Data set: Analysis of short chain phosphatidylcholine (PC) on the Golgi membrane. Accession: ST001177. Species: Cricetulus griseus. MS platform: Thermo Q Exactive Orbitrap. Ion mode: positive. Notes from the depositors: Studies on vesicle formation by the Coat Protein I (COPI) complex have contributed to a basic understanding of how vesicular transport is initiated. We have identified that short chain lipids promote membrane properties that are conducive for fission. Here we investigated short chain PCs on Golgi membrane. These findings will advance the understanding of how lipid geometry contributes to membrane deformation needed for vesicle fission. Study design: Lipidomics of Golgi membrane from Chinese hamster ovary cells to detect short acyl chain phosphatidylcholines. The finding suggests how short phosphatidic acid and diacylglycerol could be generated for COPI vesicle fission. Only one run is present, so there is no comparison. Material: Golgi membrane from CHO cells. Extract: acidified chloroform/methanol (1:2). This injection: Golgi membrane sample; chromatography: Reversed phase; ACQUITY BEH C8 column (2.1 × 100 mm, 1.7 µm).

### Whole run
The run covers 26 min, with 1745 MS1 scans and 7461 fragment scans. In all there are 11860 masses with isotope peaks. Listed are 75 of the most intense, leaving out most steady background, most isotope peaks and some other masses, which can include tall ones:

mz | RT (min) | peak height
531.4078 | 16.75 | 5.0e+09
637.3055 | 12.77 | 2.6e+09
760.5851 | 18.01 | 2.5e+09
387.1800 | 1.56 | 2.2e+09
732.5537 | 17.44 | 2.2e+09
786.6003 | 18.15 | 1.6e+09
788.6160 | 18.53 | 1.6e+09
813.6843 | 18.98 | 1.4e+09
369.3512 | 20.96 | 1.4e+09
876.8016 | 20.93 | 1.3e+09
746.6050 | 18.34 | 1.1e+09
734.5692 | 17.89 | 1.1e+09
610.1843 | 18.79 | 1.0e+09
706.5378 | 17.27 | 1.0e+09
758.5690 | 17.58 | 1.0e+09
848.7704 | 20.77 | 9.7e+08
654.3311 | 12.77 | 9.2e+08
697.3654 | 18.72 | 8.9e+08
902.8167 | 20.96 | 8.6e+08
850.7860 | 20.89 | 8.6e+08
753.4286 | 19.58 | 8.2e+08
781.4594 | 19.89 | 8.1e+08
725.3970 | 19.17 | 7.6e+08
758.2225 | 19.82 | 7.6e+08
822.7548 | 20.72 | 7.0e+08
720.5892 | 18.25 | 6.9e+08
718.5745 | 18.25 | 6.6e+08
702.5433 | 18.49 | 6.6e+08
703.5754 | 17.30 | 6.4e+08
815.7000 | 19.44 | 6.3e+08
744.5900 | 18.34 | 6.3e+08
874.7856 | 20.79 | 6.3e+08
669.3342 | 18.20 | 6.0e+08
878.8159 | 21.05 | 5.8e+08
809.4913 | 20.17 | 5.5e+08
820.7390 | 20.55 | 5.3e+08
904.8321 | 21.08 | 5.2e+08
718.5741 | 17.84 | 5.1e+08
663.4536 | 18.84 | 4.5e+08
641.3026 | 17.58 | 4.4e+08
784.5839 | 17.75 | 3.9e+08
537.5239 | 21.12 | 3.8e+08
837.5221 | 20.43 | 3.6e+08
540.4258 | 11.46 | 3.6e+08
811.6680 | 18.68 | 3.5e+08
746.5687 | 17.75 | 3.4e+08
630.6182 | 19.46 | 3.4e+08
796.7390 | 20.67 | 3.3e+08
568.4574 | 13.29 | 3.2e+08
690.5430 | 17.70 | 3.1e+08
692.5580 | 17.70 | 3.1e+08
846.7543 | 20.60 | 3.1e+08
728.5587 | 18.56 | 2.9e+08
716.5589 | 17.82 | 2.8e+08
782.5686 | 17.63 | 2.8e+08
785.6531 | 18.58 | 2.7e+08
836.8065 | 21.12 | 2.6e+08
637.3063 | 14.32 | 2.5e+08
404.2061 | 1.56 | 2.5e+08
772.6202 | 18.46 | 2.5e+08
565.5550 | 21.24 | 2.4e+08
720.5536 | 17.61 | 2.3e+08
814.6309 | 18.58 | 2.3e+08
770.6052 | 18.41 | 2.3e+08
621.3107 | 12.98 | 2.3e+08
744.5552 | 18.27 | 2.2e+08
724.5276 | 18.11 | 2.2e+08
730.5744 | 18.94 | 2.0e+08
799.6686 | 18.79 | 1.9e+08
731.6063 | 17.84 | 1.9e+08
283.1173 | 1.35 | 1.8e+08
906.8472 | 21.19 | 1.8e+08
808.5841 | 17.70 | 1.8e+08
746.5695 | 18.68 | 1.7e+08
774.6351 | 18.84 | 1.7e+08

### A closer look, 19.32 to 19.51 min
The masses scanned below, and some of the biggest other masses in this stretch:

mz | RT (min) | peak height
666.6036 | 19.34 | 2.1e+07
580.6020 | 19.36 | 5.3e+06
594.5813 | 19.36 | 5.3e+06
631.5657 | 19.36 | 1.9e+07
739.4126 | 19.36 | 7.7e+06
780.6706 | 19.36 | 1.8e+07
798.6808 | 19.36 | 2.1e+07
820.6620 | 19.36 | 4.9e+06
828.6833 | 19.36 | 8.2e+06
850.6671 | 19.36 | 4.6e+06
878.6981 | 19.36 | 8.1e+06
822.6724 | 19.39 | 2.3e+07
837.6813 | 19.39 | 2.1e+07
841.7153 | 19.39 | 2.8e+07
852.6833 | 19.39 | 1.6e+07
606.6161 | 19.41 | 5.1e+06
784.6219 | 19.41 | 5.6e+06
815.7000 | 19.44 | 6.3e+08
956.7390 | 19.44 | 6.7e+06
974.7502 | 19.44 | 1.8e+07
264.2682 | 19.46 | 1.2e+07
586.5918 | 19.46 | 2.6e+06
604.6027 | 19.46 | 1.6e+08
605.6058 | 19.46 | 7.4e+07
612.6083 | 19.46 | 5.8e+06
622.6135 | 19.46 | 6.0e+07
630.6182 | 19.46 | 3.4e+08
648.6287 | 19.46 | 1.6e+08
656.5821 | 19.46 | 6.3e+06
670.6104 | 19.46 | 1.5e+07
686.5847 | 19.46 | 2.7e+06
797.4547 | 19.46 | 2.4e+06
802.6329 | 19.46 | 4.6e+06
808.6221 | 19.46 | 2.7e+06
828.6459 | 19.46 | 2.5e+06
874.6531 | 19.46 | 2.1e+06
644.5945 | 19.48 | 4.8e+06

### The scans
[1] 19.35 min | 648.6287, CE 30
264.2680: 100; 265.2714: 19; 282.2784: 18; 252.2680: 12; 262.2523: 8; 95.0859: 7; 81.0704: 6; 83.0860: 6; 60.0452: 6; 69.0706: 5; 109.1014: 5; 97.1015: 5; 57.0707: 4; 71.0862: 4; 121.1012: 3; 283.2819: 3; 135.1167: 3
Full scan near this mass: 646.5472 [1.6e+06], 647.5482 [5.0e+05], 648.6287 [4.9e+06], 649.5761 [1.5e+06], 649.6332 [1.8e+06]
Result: Fragments are those of a ceramide. Mass fits Cer 18:1;O2/24:1, C42H81NO3, as [M+H]+.
Peak assignments: m/z 57.0707 C4H9+; m/z 60.0452 C2H6NO+; m/z 69.0706 C5H9+; m/z 81.0704 C6H9+; m/z 83.0860 C6H11+; m/z 95.0859 C7H11+; m/z 97.1015 C7H13+; m/z 109.1014 C8H13+

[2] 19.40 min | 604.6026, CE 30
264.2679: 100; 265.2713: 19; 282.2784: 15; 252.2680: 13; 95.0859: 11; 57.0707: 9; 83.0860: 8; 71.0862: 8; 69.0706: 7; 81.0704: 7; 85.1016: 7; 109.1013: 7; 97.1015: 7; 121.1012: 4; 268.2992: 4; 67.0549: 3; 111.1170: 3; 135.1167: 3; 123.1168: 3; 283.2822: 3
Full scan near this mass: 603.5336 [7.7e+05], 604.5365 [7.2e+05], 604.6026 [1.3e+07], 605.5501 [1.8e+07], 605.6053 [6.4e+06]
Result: [M+H-H2O]+ of Cer 18:1;O2/22:0, C40H79NO3 (rule-based lipid annotation).
Peak assignments: m/z 57.0707 C4H9+; m/z 69.0706 C5H9+; m/z 71.0862 C5H11+; m/z 81.0704 C6H9+; m/z 83.0860 C6H11+; m/z 85.1016 C6H13+; m/z 95.0859 C7H11+; m/z 97.1015 C7H13+; m/z 109.1013 C8H13+

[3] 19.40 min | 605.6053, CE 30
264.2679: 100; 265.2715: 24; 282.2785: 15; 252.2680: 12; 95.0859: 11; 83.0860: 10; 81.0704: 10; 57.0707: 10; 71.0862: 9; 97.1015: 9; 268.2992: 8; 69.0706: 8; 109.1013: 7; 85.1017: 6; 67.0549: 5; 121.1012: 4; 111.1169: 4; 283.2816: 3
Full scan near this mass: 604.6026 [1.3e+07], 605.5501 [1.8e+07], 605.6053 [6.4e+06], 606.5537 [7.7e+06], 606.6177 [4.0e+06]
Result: Composition C40H78NO2+; not identified further. The selected precursor is its M+1 isotope peak. The spectrum may be mixed.

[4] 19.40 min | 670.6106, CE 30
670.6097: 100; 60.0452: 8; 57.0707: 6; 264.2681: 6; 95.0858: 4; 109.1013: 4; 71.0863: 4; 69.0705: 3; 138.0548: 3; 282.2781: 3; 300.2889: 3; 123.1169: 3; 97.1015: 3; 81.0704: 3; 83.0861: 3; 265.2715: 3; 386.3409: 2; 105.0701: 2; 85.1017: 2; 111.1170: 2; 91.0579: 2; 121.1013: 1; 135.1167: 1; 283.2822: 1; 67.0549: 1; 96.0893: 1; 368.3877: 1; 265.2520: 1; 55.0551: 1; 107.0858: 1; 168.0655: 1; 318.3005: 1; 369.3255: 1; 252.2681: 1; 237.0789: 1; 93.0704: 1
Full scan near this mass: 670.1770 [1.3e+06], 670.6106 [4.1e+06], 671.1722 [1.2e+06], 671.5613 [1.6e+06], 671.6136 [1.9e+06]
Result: Appears at about the same time as scan 1, and the two masses fit one molecule, C42H81NO3, as [M+H]+ there and [M+Na]+ here. Tentatively the lipid Cer 42:2;O2 (C42H81NO3, [M+Na]+). Another ion of the same compound would help confirm this.
Peak assignments: m/z 55.0551 C4H7+; m/z 57.0707 C4H9+; m/z 60.0452 C2H6NO+; m/z 67.0549 C5H7+; m/z 69.0705 C5H9+; m/z 71.0863 C5H11+; m/z 81.0704 C6H9+; m/z 83.0861 C6H11+; m/z 85.1017 C6H13+; m/z 93.0704 C7H9+; m/z 95.0858 C7H11+; m/z 97.1015 C7H13+; m/z 105.0701 C8H9+; m/z 107.0858 C8H11+; m/z 109.1013 C8H13+; m/z 111.1170 C8H15+; m/z 121.1013 C9H13+; m/z 135.1167 C10H15+; m/z 138.0548 C7H8NO2+; m/z 252.2681 C17H34N+; m/z 264.2681 C18H34N+; m/z 318.3005 C18H40NO3+; m/z 386.3409 C24H45NNaO+; m/z 670.6097 C42H81NNaO3+ precursor

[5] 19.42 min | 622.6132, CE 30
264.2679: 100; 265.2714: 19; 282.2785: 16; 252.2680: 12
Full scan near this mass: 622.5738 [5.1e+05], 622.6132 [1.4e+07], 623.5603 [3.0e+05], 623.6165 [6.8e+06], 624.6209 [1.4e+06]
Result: ceramide; Cer 18:1;O2/22:0; C40H79NO3; [M+H]+.

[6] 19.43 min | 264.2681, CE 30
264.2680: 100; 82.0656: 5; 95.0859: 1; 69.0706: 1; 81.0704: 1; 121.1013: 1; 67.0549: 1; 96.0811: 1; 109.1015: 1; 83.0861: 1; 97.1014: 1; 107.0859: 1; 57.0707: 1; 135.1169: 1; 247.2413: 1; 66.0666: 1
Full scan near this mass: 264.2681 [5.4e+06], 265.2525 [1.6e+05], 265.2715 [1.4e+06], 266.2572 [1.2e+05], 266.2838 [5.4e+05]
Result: Composition C18H34N+; not identified further. Possibly formed in the source.
Peak assignments: m/z 57.0707 C4H9+; m/z 67.0549 C5H7+ (loss of C13H27N); m/z 69.0706 C5H9+ (loss of C13H25N); m/z 81.0704 C6H9+ (loss of C12H25N); m/z 82.0656 C5H8N+ (loss of C13H26); m/z 83.0861 C6H11+ (loss of C12H23N); m/z 95.0859 C7H11+ (loss of C11H23N); m/z 96.0811 C6H10N+ (loss of C12H24); m/z 97.1014 C7H13+ (loss of C11H21N); m/z 107.0859 C8H11+ (loss of C10H23N); m/z 109.1015 C8H13+ (loss of C10H21N); m/z 121.1013 C9H13+ (loss of C9H21N); m/z 135.1169 C10H15+ (loss of C8H19N); m/z 264.2680 C18H34N+ precursor

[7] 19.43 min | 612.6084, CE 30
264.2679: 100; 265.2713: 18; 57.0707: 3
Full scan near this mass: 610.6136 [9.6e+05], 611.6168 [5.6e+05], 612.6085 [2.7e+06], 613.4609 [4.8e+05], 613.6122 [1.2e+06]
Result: Composition C42H78NO+; not identified further. Another ion of the same compound would help confirm this.

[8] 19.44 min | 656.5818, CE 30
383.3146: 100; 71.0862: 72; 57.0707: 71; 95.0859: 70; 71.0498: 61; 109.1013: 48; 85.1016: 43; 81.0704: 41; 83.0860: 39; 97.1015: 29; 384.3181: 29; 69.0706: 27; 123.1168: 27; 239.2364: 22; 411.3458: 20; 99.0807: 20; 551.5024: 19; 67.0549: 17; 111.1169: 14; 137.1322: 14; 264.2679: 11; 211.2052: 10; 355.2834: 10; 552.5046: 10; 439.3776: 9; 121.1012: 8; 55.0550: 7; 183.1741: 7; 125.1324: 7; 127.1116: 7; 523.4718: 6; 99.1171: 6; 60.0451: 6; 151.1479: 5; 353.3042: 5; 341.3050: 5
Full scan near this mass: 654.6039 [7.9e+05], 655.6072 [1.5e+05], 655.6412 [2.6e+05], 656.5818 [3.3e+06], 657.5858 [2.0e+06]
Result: Composition C39H78NO6+; not identified further. Likely class: Glycerolipids.
Peak assignments: m/z 55.0550 C4H7+; m/z 57.0707 C4H9+; m/z 67.0549 C5H7+; m/z 69.0706 C5H9+; m/z 71.0498 C4H7O+; m/z 71.0862 C5H11+; m/z 81.0704 C6H9+; m/z 83.0860 C6H11+; m/z 85.1016 C6H13+; m/z 95.0859 C7H11+; m/z 97.1015 C7H13+; m/z 99.0807 C6H11O+; m/z 99.1171 C7H15+; m/z 109.1013 C8H13+; m/z 111.1169 C8H15+; m/z 121.1012 C9H13+; m/z 125.1324 C9H17+; m/z 127.1116 C8H15O+; m/z 137.1322 C10H17+; m/z 151.1479 C11H19+; m/z 183.1741 C12H23O+; m/z 211.2052 C14H27O+; m/z 341.3050 C21H41O3+; m/z 439.3776 C27H51O4+; m/z 523.4718 C33H63O4+ (loss of C6H15NO2); m/z 551.5024 C35H67O4+ (loss of C4H11NO2)

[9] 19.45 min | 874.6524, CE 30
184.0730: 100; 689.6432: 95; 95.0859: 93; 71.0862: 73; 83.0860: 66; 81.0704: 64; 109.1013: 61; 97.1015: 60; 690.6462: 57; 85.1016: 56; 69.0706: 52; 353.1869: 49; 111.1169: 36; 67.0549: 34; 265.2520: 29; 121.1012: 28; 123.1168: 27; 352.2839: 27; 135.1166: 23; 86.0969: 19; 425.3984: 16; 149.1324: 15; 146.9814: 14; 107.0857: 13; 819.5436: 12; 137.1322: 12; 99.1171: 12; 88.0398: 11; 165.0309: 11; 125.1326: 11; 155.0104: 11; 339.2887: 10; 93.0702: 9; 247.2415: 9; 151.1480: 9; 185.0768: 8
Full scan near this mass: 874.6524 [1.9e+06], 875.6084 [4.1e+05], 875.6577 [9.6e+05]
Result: Ion C48H93NO10P+, likely [M+H]+ of C48H92NO10P; structure open. Likely class: Glycerophospholipids.
Peak assignments: m/z 67.0549 C5H7+; m/z 69.0706 C5H9+; m/z 71.0862 C5H11+; m/z 81.0704 C6H9+; m/z 83.0860 C6H11+; m/z 85.1016 C6H13+; m/z 86.0969 C5H12N+; m/z 88.0398 C3H6NO2+; m/z 93.0702 C7H9+; m/z 95.0859 C7H11+; m/z 97.1015 C7H13+; m/z 99.1171 C7H15+; m/z 107.0857 C8H11+; m/z 109.1013 C8H13+; m/z 111.1169 C8H15+; m/z 121.1012 C9H13+; m/z 125.1326 C9H17+; m/z 135.1166 C10H15+; m/z 137.1322 C10H17+; m/z 149.1324 C11H17+; m/z 151.1480 C11H19+; m/z 155.0104 C3H8O5P+; m/z 165.0309 C5H10O4P+; m/z 184.0730 C5H15NO4P+; m/z 339.2887 C21H39O3+; m/z 425.3984 C27H53O3+; m/z 689.6432 C45H85O4+ (loss of C3H8NO6P)

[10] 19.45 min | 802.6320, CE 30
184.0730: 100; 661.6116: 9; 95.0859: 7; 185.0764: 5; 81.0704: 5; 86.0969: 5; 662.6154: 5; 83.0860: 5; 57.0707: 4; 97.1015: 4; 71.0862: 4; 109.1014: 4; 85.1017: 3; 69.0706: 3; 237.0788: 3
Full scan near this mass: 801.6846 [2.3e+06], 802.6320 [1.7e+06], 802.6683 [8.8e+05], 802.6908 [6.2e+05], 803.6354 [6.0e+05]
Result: Composition C45H89NO8P+; not identified further. Likely class: Glycerophospholipids.
Peak assignments: m/z 57.0707 C4H9+; m/z 71.0862 C5H11+; m/z 81.0704 C6H9+; m/z 83.0860 C6H11+; m/z 86.0969 C5H12N+; m/z 95.0859 C7H11+; m/z 97.1015 C7H13+; m/z 109.1014 C8H13+; m/z 184.0730 C5H15NO4P+

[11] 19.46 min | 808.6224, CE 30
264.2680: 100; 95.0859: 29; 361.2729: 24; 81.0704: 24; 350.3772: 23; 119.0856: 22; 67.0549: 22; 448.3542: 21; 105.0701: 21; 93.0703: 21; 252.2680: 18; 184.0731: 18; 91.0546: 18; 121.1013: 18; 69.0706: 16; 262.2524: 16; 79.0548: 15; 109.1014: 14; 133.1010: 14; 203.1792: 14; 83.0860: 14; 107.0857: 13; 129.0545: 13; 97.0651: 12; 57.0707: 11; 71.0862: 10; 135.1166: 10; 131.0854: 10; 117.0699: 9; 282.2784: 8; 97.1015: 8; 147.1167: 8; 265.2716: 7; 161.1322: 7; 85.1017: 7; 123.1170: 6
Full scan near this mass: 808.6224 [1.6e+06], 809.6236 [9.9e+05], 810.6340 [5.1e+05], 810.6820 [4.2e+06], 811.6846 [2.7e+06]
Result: Low-mass fragments fit 161.1322 C12H17+, 147.1167 C11H15+, 135.1166 C10H15+, 133.1010 C10H13+, 131.0854 C10H11+, 129.0545 C6H9O3+, 121.1013 C9H13+, 119.0856 C9H11+, 117.0699 C9H9+, 109.1014 C8H13+, 107.0857 C8H11+, 105.0701 C8H9+, 97.1015 C7H13+, 97.0651 C6H9O+, 95.0859 C7H11+, 93.0703 C7H9+, 91.0546 C7H7+, 85.1017 C6H13+, 83.0860 C6H11+, 81.0704 C6H9+, 79.0548 C6H7+, 71.0862 C5H11+, 69.0706 C5H9+, 67.0549 C5H7+.

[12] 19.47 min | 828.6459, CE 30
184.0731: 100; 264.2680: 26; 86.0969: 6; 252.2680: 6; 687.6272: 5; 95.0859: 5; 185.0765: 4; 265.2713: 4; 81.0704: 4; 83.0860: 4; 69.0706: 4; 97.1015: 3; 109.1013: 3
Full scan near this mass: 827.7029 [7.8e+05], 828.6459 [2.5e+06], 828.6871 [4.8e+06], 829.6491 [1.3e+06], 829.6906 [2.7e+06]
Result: Composition C47H91NO8P+; not identified further. Likely class: Glycerophospholipids.
Peak assignments: m/z 81.0704 C6H9+; m/z 86.0969 C5H12N+; m/z 95.0859 C7H11+; m/z 184.0731 C5H15NO4P+

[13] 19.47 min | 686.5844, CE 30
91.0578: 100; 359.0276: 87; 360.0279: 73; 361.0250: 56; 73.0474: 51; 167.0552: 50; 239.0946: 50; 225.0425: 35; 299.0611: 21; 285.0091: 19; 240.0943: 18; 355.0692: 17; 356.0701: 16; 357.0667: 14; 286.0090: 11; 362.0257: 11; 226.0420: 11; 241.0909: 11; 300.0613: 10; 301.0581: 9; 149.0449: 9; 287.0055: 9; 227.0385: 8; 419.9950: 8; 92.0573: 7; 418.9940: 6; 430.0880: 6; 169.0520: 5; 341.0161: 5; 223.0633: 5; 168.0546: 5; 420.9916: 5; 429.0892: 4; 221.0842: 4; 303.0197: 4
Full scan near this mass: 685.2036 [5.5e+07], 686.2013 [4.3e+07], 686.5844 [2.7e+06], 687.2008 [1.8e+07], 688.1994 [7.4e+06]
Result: Appears at about the same time as scan 1, and the two masses fit one molecule, C42H81NO3, as [M+H]+ there and [M+K]+ here. The ion is then C42H81KNO3+.

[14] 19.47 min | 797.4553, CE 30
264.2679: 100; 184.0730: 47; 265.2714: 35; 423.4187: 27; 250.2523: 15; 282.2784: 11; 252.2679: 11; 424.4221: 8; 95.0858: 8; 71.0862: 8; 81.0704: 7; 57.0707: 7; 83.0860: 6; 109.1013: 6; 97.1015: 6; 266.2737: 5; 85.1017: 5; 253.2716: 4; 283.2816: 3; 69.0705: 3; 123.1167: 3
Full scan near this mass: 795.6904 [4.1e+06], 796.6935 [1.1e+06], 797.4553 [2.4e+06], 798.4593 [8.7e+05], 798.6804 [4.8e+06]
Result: Low-mass fragments fit 109.1013 C8H13+, 97.1015 C7H13+, 95.0858 C7H11+, 83.0860 C6H11+, 81.0704 C6H9+, 71.0862 C5H11+.

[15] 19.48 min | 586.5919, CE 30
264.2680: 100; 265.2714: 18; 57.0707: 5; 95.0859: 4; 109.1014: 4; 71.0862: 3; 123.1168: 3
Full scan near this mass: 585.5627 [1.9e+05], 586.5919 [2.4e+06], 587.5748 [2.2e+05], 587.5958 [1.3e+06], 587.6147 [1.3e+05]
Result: Composition C40H76NO+; not identified further.

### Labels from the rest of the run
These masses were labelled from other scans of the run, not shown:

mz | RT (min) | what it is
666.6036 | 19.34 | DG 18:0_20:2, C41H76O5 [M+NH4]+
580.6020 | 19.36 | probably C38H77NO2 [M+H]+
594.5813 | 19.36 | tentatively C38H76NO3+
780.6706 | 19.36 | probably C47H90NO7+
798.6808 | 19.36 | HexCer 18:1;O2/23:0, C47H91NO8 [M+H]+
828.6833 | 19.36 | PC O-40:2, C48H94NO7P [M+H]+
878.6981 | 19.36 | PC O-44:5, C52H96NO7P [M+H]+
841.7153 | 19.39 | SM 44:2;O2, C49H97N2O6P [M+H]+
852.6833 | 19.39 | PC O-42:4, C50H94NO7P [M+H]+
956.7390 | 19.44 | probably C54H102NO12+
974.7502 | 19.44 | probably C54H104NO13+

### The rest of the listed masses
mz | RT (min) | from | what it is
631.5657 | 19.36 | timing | probably [M+H-H2O]+ of the molecule that gives 666.6036 (DG 18:0_20:2)
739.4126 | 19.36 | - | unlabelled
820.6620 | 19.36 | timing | probably [M+Na]+ of the molecule that gives 798.6808 (HexCer 18:1;O2/23:0)
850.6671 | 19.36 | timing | probably [M+Na]+ of the molecule that gives 828.6833 (PC O-40:2)
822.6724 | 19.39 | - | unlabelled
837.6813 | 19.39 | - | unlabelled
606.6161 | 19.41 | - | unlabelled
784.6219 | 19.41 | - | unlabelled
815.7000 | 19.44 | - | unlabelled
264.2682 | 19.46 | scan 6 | C18H34N+
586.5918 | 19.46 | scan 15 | probably C40H76NO+
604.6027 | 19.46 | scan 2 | Cer 18:1;O2/22:0, C40H79NO3 [M+H-H2O]+
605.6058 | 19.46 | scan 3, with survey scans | probably an isotope peak of 604.6027
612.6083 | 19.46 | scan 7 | probably C42H78NO+
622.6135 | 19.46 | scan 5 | Cer 18:1;O2/22:0, C40H79NO3 [M+H]+
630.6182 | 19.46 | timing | probably [M+H-H2O]+ of the molecule that gives 648.6287 (Cer 18:1;O2/24:1)
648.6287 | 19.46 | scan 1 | Cer 18:1;O2/24:1, C42H81NO3 [M+H]+
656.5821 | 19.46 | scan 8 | C39H78NO6+
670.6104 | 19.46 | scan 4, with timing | probably [M+Na]+ of the molecule that gives 648.6287 (Cer 18:1;O2/24:1)
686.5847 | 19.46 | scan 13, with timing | probably [M+K]+ of the molecule that gives 648.6287 (Cer 18:1;O2/24:1)
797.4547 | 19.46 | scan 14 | unlabelled
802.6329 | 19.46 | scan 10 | C45H89NO8P+
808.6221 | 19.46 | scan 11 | unlabelled
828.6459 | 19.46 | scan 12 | C47H91NO8P+
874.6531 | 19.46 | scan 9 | probably C48H92NO10P [M+H]+
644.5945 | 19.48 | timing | probably [M+Na]+ of the molecule that gives 622.6135 (Cer 18:1;O2/22:0)

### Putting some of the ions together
- At 19.34 min, 2 masses probably come from one molecule, DG 18:0_20:2 (C41H76O5): 666.6036 [M+NH4]+ and 631.5657 [M+H-H2O]+.
- At 19.36 min, 2 masses probably come from one molecule, HexCer 18:1;O2/23:0 (C47H91NO8): 798.6808 [M+H]+ and 820.6620 [M+Na]+.
- At 19.36 min, 2 masses probably come from one molecule, PC O-40:2 (C48H94NO7P): 828.6833 [M+H]+ and 850.6671 [M+Na]+.
- At 19.46 min, 4 masses probably come from one molecule, Cer 18:1;O2/24:1 (C42H81NO3): 648.6287 [M+H]+, 670.6104 [M+Na]+, 686.5847 [M+K]+ and 630.6182 [M+H-H2O]+.
- At 19.46 min, 2 masses probably come from one molecule, Cer 18:1;O2/22:0 (C40H79NO3): 622.6135 [M+H]+ and 644.5945 [M+Na]+.